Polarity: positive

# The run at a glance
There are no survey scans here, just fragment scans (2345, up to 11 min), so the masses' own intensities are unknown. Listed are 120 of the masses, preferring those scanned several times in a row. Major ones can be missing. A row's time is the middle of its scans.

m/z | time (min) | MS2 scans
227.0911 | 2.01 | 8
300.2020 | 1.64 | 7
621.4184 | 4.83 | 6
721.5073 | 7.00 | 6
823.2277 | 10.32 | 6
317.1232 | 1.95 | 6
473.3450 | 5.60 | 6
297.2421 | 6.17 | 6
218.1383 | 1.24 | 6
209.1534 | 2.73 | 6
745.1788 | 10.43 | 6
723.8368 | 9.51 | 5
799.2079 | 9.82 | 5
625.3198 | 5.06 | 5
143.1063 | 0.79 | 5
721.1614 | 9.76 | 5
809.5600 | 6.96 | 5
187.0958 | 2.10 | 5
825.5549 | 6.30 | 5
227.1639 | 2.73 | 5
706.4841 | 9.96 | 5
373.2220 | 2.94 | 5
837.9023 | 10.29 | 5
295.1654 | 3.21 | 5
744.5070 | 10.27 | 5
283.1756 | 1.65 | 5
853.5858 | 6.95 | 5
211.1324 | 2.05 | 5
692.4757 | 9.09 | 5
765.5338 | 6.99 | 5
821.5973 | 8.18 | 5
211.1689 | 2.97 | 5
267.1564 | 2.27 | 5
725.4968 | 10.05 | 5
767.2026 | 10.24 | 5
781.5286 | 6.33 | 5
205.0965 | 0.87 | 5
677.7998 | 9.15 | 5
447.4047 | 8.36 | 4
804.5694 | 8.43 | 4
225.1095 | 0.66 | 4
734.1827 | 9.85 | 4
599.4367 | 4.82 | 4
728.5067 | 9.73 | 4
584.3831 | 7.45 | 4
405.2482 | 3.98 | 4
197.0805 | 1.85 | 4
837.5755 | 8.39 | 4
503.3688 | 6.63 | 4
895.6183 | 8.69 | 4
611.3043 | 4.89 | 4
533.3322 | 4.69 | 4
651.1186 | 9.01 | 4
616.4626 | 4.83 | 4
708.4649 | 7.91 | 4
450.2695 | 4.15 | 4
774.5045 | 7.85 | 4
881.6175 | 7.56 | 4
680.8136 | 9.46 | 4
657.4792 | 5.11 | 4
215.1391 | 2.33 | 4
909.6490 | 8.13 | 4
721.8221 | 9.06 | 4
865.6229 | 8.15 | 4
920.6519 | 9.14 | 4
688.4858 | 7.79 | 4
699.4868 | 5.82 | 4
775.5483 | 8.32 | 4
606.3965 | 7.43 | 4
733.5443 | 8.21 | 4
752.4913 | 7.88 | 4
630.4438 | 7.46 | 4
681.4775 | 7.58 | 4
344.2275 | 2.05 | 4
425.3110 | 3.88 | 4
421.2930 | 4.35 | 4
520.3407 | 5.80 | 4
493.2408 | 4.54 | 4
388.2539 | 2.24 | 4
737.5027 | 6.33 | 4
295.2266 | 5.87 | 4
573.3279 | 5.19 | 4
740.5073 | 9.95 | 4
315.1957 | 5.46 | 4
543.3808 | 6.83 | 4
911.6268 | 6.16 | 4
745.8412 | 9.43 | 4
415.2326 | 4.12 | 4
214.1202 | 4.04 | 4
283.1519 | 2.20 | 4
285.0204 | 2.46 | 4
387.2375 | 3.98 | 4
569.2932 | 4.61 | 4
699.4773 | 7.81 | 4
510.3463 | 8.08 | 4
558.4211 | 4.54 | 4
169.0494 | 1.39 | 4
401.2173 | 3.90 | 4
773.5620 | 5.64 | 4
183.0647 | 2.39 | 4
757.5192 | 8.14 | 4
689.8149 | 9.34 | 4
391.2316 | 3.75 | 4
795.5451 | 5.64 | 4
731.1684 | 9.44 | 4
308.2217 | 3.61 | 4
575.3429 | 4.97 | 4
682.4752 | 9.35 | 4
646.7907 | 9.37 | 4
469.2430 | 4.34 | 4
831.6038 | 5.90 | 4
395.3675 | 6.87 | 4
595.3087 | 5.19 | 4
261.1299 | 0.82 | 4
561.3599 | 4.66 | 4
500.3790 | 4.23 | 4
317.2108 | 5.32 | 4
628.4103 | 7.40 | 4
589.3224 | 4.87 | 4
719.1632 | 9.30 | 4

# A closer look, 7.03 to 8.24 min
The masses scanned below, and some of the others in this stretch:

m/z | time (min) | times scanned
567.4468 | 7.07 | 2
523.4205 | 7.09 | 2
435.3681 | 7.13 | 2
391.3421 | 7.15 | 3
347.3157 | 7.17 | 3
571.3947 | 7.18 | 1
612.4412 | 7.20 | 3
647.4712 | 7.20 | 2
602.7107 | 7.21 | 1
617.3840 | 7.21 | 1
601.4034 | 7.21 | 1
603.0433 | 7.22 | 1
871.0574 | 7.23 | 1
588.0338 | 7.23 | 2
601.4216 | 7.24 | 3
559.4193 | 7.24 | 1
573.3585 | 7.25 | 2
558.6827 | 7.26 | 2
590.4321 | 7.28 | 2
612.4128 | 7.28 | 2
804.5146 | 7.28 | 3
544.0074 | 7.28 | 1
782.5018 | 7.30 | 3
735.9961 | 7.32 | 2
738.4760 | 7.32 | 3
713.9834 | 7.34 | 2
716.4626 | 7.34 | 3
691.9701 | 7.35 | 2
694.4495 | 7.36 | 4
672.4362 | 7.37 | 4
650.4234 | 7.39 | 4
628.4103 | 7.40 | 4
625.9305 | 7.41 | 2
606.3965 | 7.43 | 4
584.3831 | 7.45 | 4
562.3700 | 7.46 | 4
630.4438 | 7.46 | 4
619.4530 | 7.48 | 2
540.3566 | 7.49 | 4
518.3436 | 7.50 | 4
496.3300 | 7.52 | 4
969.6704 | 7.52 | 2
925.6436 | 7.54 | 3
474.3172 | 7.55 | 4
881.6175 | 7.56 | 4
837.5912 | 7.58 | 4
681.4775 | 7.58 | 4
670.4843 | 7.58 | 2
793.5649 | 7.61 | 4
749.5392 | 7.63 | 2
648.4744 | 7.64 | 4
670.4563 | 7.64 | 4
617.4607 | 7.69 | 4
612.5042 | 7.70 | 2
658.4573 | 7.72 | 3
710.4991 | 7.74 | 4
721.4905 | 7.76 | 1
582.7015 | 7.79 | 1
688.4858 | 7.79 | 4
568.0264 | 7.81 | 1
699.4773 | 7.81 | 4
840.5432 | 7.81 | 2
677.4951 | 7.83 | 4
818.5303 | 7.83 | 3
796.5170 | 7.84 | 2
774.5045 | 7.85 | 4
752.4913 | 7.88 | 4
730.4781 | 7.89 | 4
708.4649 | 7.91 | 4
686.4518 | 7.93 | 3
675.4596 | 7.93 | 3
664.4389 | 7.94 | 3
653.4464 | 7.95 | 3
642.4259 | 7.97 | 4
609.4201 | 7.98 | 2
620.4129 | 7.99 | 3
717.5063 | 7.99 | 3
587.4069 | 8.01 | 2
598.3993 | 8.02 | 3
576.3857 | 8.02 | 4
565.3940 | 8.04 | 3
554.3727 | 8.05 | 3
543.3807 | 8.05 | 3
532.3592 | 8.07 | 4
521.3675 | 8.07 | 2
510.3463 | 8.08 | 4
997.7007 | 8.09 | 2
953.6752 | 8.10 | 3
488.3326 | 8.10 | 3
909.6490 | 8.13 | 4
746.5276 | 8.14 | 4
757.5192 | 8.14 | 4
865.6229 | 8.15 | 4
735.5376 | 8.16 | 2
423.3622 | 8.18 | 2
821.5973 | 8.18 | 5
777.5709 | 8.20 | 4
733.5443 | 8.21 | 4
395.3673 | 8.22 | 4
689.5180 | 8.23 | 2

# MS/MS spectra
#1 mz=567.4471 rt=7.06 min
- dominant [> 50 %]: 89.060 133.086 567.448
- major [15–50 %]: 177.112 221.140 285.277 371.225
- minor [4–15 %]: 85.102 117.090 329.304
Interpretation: Assigned ions: 371.225 C16H35O9+, 177.112 C8H17O4+, 133.086 C6H13O3+, 89.060 C4H9O2+. C30H63O9+; most likely C30H62O9 as [M+H]+. No structure assigned. Estimated probability 0.96. Class: Organooxygen compounds.
Ranked candidates for C30H62O9 [M+H]+:
  CCCCCCCCCCCCCCOCCOCCOCCOCCOCCOCCOCCOCCO: 49%
  none of these: 51%

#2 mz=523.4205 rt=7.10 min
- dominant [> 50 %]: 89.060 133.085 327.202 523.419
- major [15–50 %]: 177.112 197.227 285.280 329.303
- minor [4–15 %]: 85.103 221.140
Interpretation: Fragments: 329.303 C20H41O3+, 327.202 C14H31O8+. C28H59O8+; most likely C28H58O8 as [M+H]+. No structure assigned. Estimated probability 0.96. Class: Organooxygen compounds.
Ranked candidates for C28H58O8 [M+H]+:
  CCCCCCCCCCCCCCOCCOCCOCCOCCOCCOCCOCCO: 45%
  none of these: 55%

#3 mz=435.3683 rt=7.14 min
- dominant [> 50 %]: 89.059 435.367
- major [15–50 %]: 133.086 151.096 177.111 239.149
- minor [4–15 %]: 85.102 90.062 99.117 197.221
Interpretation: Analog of Laureth-5 (CCCCCCCCCCCCOCCOCCOCCOCCOCCO); mass difference +28.0313, +C2H4. 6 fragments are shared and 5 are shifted. Likely C24H50O6, observed as [M+H]+. Most simply C2H4 more (chain two carbons longer, or two methyls), position undetermined. Treat the relationship as a lead only.

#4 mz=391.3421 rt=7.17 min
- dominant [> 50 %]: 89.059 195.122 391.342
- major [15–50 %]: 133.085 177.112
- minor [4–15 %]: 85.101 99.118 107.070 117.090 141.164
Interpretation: Assigned ions: 195.122 C8H19O5+, 141.164 C10H21+, 117.090 C6H13O2+, 107.070 C4H11O3+, 85.101 C6H13+. C22H47O5+; most likely C22H46O5 as [M+H]+. No structure assigned. Estimated probability 0.98. Class: Organooxygen compounds.
Ranked candidates for C22H46O5 [M+H]+:
  2-[2-[2-(2-tetradecoxyethoxy)ethoxy]ethoxy]ethanol, CCCCCCCCCCCCCCOCCOCCOCCOCCO: 48%
  none of these: 52%

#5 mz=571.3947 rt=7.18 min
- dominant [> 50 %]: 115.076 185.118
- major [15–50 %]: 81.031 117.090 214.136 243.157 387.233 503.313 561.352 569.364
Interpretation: Unassigned.

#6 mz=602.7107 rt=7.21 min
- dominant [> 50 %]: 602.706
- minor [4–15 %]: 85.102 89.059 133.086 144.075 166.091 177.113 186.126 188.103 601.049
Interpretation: By mass alone: 133.086 C6H13O3+, 89.059 C4H9O2+.

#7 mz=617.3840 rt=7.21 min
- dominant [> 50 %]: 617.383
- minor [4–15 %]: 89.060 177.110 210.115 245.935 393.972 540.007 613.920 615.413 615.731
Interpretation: By mass alone: 89.060 C4H9O2+.

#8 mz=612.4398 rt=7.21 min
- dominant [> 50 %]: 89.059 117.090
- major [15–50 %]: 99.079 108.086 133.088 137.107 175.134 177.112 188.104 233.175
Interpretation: By mass alone: 137.107 C8H13N2+, 89.059 C4H9O2+.

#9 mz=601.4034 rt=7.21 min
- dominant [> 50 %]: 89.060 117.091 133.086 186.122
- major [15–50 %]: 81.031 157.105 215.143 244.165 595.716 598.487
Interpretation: By mass alone: 133.086 C6H13O3+, 117.091 C6H13O2+, 89.060 C4H9O2+.

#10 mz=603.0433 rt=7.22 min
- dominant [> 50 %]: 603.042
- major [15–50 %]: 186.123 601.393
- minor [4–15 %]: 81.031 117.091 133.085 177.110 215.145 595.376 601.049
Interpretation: By mass alone: 117.091 C6H13O2+.

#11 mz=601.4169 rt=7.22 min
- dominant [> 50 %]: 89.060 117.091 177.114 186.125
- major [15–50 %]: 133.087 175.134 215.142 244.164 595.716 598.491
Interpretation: By mass alone: 117.091 C6H13O2+, 89.060 C4H9O2+.

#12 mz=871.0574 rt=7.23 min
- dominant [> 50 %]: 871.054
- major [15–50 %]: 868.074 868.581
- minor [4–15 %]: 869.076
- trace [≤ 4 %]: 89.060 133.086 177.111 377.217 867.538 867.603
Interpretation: By mass alone: 133.086 C6H13O3+, 89.060 C4H9O2+.

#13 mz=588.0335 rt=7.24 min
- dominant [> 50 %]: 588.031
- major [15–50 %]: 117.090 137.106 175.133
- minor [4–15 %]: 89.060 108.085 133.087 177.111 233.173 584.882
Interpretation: By mass alone: 137.106 C8H13N2+, 89.060 C4H9O2+.

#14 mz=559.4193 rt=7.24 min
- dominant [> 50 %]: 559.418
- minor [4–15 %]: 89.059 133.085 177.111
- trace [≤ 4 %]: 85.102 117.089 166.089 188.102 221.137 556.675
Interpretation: Ion formula probably C29H60NaO8+. A better scan would help confirm this.

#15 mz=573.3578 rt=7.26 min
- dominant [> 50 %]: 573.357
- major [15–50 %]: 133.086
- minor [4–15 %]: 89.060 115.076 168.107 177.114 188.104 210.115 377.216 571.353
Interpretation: By mass alone: 133.086 C6H13O3+, 115.076 C6H11O2+, 89.060 C4H9O2+.

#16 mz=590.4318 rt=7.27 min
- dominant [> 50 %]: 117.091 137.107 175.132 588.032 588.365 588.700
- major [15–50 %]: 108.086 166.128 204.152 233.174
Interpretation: By mass alone: 137.107 C8H13N2+, 117.091 C6H13O2+.

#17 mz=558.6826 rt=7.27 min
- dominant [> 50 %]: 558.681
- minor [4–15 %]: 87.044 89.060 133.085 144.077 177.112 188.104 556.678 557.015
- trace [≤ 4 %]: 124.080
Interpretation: By mass alone: 89.060 C4H9O2+, 87.044 C4H7O2+.

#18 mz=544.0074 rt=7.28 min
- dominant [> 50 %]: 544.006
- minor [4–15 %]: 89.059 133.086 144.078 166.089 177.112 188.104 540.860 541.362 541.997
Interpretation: By mass alone: 133.086 C6H13O3+, 89.059 C4H9O2+.

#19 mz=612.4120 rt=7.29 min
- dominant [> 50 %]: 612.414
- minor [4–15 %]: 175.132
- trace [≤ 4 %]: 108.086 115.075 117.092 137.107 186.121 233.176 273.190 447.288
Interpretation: By mass alone: 137.107 C8H13N2+, 115.075 C6H11O2+.

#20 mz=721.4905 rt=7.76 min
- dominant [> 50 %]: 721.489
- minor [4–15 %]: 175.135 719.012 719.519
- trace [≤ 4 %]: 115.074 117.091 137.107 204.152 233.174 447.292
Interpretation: By mass alone: 137.107 C8H13N2+, 117.091 C6H13O2+.

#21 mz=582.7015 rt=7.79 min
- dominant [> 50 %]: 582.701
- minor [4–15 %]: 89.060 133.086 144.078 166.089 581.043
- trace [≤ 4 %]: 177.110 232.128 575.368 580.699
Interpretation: By mass alone: 133.086 C6H13O3+, 89.060 C4H9O2+.

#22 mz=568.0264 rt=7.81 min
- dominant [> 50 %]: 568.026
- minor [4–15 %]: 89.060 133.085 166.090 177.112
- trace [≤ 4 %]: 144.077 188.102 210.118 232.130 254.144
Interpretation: By mass alone: 89.060 C4H9O2+.

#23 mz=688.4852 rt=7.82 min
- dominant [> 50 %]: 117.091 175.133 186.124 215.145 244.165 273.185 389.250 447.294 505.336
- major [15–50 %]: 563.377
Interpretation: By mass alone: 117.091 C6H13O2+.

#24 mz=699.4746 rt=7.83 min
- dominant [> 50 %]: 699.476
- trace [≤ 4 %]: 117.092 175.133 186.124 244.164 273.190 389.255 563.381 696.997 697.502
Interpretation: Unassigned.

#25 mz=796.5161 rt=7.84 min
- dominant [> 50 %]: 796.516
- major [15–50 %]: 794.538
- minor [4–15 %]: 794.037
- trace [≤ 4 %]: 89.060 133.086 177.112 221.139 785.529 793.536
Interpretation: By mass alone: 133.086 C6H13O3+, 89.060 C4H9O2+.

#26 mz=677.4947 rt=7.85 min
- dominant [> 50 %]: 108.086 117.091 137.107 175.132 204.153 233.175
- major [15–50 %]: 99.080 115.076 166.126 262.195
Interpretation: By mass alone: 137.107 C8H13N2+, 117.091 C6H13O2+.

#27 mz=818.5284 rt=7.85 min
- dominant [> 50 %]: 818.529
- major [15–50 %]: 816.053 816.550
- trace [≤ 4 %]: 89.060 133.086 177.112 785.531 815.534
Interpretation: Ion formula probably C46H77NO9P+. A better scan would help confirm this.

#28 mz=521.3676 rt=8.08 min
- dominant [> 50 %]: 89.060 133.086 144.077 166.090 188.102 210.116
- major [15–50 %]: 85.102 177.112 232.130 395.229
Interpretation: By mass alone: 89.060 C4H9O2+, 85.102 C6H13+.

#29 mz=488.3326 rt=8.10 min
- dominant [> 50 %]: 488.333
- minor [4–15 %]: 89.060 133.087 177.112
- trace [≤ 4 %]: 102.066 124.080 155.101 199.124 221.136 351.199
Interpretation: By mass alone: 89.060 C4H9O2+.

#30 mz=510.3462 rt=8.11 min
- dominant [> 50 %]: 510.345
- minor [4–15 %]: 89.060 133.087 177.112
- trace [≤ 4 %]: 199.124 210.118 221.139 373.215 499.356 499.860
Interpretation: Ion formula probably C25H54NO5P2+. A better scan would help confirm this.

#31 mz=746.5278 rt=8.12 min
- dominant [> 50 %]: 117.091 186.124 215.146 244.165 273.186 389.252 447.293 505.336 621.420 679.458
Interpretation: By mass alone: 117.091 C6H13O2+.

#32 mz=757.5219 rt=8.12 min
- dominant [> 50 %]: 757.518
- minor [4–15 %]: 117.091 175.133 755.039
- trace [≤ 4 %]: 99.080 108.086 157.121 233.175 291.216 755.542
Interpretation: By mass alone: 117.091 C6H13O2+, 99.080 C6H11O+.

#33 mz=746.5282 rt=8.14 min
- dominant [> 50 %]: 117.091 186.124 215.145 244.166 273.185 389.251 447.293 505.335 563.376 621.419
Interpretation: By mass alone: 117.091 C6H13O2+.

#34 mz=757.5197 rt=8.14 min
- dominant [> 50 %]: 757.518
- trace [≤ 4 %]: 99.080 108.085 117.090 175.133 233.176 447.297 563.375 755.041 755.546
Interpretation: Not annotated.

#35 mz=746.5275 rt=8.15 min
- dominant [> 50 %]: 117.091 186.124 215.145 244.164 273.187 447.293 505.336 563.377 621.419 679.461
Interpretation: By mass alone: 117.091 C6H13O2+.

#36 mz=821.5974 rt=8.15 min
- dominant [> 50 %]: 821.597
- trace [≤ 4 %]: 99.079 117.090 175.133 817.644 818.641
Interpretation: Ion formula probably C42H86NaO13+. Another ion of the same compound would help confirm this. Estimated probability 0.78.

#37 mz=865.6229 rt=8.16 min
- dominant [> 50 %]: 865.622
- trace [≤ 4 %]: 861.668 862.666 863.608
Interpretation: Ion formula probably C44H90NaO14+. Another ion of the same compound would help confirm this.

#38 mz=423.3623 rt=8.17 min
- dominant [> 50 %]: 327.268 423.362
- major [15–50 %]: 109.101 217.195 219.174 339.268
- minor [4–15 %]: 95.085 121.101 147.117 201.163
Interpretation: Assigned ions: 339.268 C24H35O+, 327.268 C23H35O+, 219.174 C15H23O+, 217.195 C16H25+, 121.101 C9H13+, 109.101 C8H13+. C30H47O+; most likely C30H46O as [M+H]+. No structure assigned. Estimated probability 0.84.

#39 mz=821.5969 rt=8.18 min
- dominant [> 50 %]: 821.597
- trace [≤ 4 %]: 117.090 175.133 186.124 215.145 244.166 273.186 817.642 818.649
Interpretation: Ion formula probably C42H86NaO13+. Another ion of the same compound would help confirm this. Estimated probability 0.79.

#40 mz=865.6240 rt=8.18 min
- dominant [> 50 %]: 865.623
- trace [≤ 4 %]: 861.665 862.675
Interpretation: Ion formula probably C44H90NaO14+. Another ion of the same compound would help confirm this.

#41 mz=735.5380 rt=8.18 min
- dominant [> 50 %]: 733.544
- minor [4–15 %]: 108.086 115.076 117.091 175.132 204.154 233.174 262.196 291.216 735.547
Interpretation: By mass alone: 117.091 C6H13O2+, 115.076 C6H11O2+.

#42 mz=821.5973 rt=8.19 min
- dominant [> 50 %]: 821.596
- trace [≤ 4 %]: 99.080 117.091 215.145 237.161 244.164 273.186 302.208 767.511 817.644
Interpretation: Ion formula probably C42H86NaO13+. Another ion of the same compound would help confirm this.

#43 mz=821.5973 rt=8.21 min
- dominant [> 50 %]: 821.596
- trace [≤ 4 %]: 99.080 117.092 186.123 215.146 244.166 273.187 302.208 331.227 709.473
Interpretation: Ion formula probably C42H86NaO13+. Another ion of the same compound would help confirm this. Estimated probability 0.77.

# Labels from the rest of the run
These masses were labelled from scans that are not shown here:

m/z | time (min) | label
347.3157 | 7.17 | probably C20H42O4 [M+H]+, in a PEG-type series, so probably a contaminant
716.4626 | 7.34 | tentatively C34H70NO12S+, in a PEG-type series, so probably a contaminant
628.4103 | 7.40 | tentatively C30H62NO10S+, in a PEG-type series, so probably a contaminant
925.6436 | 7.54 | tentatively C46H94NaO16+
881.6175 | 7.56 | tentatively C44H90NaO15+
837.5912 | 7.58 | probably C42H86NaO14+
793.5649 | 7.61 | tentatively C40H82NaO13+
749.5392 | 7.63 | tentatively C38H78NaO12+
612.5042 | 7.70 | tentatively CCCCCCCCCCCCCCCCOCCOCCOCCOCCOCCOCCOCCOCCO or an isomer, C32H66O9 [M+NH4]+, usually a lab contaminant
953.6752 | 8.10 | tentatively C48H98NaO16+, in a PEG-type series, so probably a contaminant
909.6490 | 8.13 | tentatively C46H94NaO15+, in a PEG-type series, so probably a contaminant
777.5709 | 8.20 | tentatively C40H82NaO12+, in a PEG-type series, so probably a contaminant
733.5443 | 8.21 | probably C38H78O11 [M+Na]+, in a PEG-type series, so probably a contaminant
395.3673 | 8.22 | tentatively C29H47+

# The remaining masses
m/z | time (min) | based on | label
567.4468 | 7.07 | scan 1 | probably C30H62O9 [M+H]+, in a PEG-type series, so probably a contaminant
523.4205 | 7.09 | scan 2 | probably C28H58O8 [M+H]+, in a PEG-type series, so probably a contaminant
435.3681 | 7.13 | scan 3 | probably C24H50O6 [M+H]+, in a PEG-type series, so probably a contaminant
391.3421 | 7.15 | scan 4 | probably C22H46O5 [M+H]+, in a PEG-type series, so probably a contaminant
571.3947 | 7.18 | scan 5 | not assigned
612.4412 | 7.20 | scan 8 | not assigned
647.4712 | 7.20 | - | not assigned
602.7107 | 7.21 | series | likely an ethoxylated polymer, in a series with steps of C2H4O
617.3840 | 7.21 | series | likely an ethoxylated polymer, in a series with steps of C2H4O
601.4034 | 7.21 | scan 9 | not assigned
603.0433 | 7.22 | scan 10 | not assigned
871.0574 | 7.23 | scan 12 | not assigned
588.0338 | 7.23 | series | likely an ethoxylated polymer, in a series with steps of C2H4O
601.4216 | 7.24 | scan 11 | not assigned
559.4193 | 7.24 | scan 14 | tentatively C29H60NaO8+
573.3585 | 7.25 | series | likely an ethoxylated polymer, in a series with steps of C2H4O
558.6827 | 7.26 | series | likely an ethoxylated polymer, in a series with steps of C2H4O
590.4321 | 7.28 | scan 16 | not assigned
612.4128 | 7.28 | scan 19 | not assigned
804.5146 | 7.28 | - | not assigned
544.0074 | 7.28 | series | likely an ethoxylated polymer, in a series with steps of C2H4O
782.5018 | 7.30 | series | likely an ethoxylated polymer, in a series with steps of C2H4O
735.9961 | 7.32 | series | likely an ethoxylated polymer, in a series with steps of C2H4O
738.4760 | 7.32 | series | likely an ethoxylated polymer, in a series with steps of C2H4O
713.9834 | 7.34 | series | likely an ethoxylated polymer, in a series with steps of C2H4O
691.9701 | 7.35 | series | likely an ethoxylated polymer, in a series with steps of C2H4O
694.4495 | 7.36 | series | likely an ethoxylated polymer, in a series with steps of C2H4O
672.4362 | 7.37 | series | likely an ethoxylated polymer, in a series with steps of C2H4O
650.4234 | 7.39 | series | likely an ethoxylated polymer, in a series with steps of C2H4O
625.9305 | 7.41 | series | likely an ethoxylated polymer, in a series with steps of C2H4O
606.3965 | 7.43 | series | likely an ethoxylated polymer, in a series with steps of C2H4O
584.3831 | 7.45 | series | likely an ethoxylated polymer, in a series with steps of C2H4O
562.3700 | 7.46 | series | likely an ethoxylated polymer, in a series with steps of C2H4O
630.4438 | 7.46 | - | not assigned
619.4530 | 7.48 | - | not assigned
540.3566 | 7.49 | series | likely an ethoxylated polymer, in a series with steps of C2H4O
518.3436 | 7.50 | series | likely an ethoxylated polymer, in a series with steps of C2H4O
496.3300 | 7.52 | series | likely an ethoxylated polymer, in a series with steps of C2H4O
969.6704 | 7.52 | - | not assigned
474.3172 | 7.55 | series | likely an ethoxylated polymer, in a series with steps of C2H4O
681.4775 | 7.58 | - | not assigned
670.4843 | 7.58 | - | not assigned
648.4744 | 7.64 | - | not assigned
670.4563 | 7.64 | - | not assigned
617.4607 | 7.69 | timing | probably [M+Na]+ of the molecule that gives 612.5042 (tentatively CCCCCCCCCCCCCCCCOCCOCCOCCOCCOCCOCCOCCOCCO or an isomer), usually a lab contaminant
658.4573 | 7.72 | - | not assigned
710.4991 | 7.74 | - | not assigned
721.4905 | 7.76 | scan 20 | not assigned
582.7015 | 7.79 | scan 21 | not assigned
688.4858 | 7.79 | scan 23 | not assigned
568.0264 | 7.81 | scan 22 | not assigned
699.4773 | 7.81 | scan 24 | not assigned
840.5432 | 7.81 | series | likely an ethoxylated polymer, in a series with steps of C2H4O
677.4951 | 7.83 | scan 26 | not assigned
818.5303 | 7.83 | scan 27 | tentatively C46H77NO9P+, in a PEG-type series, so probably a contaminant
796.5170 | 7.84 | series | likely an ethoxylated polymer, in a series with steps of C2H4O
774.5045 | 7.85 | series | likely an ethoxylated polymer, in a series with steps of C2H4O
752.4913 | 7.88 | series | likely an ethoxylated polymer, in a series with steps of C2H4O
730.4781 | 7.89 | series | likely an ethoxylated polymer, in a series with steps of C2H4O
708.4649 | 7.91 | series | likely an ethoxylated polymer, in a series with steps of C2H4O
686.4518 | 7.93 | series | likely an ethoxylated polymer, in a series with steps of C2H4O
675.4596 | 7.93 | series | likely an ethoxylated polymer, in a series with steps of C2H4O
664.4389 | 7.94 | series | likely an ethoxylated polymer, in a series with steps of C2H4O
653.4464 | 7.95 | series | likely an ethoxylated polymer, in a series with steps of C2H4O
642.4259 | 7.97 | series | likely an ethoxylated polymer, in a series with steps of C2H4O
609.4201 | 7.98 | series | likely an ethoxylated polymer, in a series with steps of C2H4O
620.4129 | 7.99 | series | likely an ethoxylated polymer, in a series with steps of C2H4O
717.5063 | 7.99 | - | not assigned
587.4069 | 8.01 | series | likely an ethoxylated polymer, in a series with steps of C2H4O
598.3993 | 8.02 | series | likely an ethoxylated polymer, in a series with steps of C2H4O
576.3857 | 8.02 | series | likely an ethoxylated polymer, in a series with steps of C2H4O
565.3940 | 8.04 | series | likely an ethoxylated polymer, in a series with steps of C2H4O
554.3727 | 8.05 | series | likely an ethoxylated polymer, in a series with steps of C2H4O
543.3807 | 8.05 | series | likely an ethoxylated polymer, in a series with steps of C2H4O
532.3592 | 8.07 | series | likely an ethoxylated polymer, in a series with steps of C2H4O
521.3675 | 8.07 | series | likely an ethoxylated polymer, in a series with steps of C2H4O
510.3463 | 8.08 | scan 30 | tentatively C25H54NO5P2+, in a PEG-type series, so probably a contaminant
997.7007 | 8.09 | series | likely an ethoxylated polymer, in a series with steps of C2H4O
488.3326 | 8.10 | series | likely an ethoxylated polymer, in a series with steps of C2H4O
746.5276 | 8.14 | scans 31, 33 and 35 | not assigned
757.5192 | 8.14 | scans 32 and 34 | not assigned
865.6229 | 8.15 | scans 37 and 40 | tentatively C44H90NaO14+, in a PEG-type series, so probably a contaminant
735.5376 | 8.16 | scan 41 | not assigned
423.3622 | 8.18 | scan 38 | probably C30H46O [M+H]+
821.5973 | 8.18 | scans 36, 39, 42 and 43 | tentatively C42H86NaO13+, in a PEG-type series, so probably a contaminant
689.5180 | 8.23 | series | likely an ethoxylated polymer, in a series with steps of C2H4O

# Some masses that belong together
- At 7.70 min, 2 masses probably come from one molecule, tentatively CCCCCCCCCCCCCCCCOCCOCCOCCOCCOCCOCCOCCOCCO or an isomer (C32H66O9), usually a lab contaminant: 612.5042 [M+NH4]+ and 617.4607 [M+Na]+.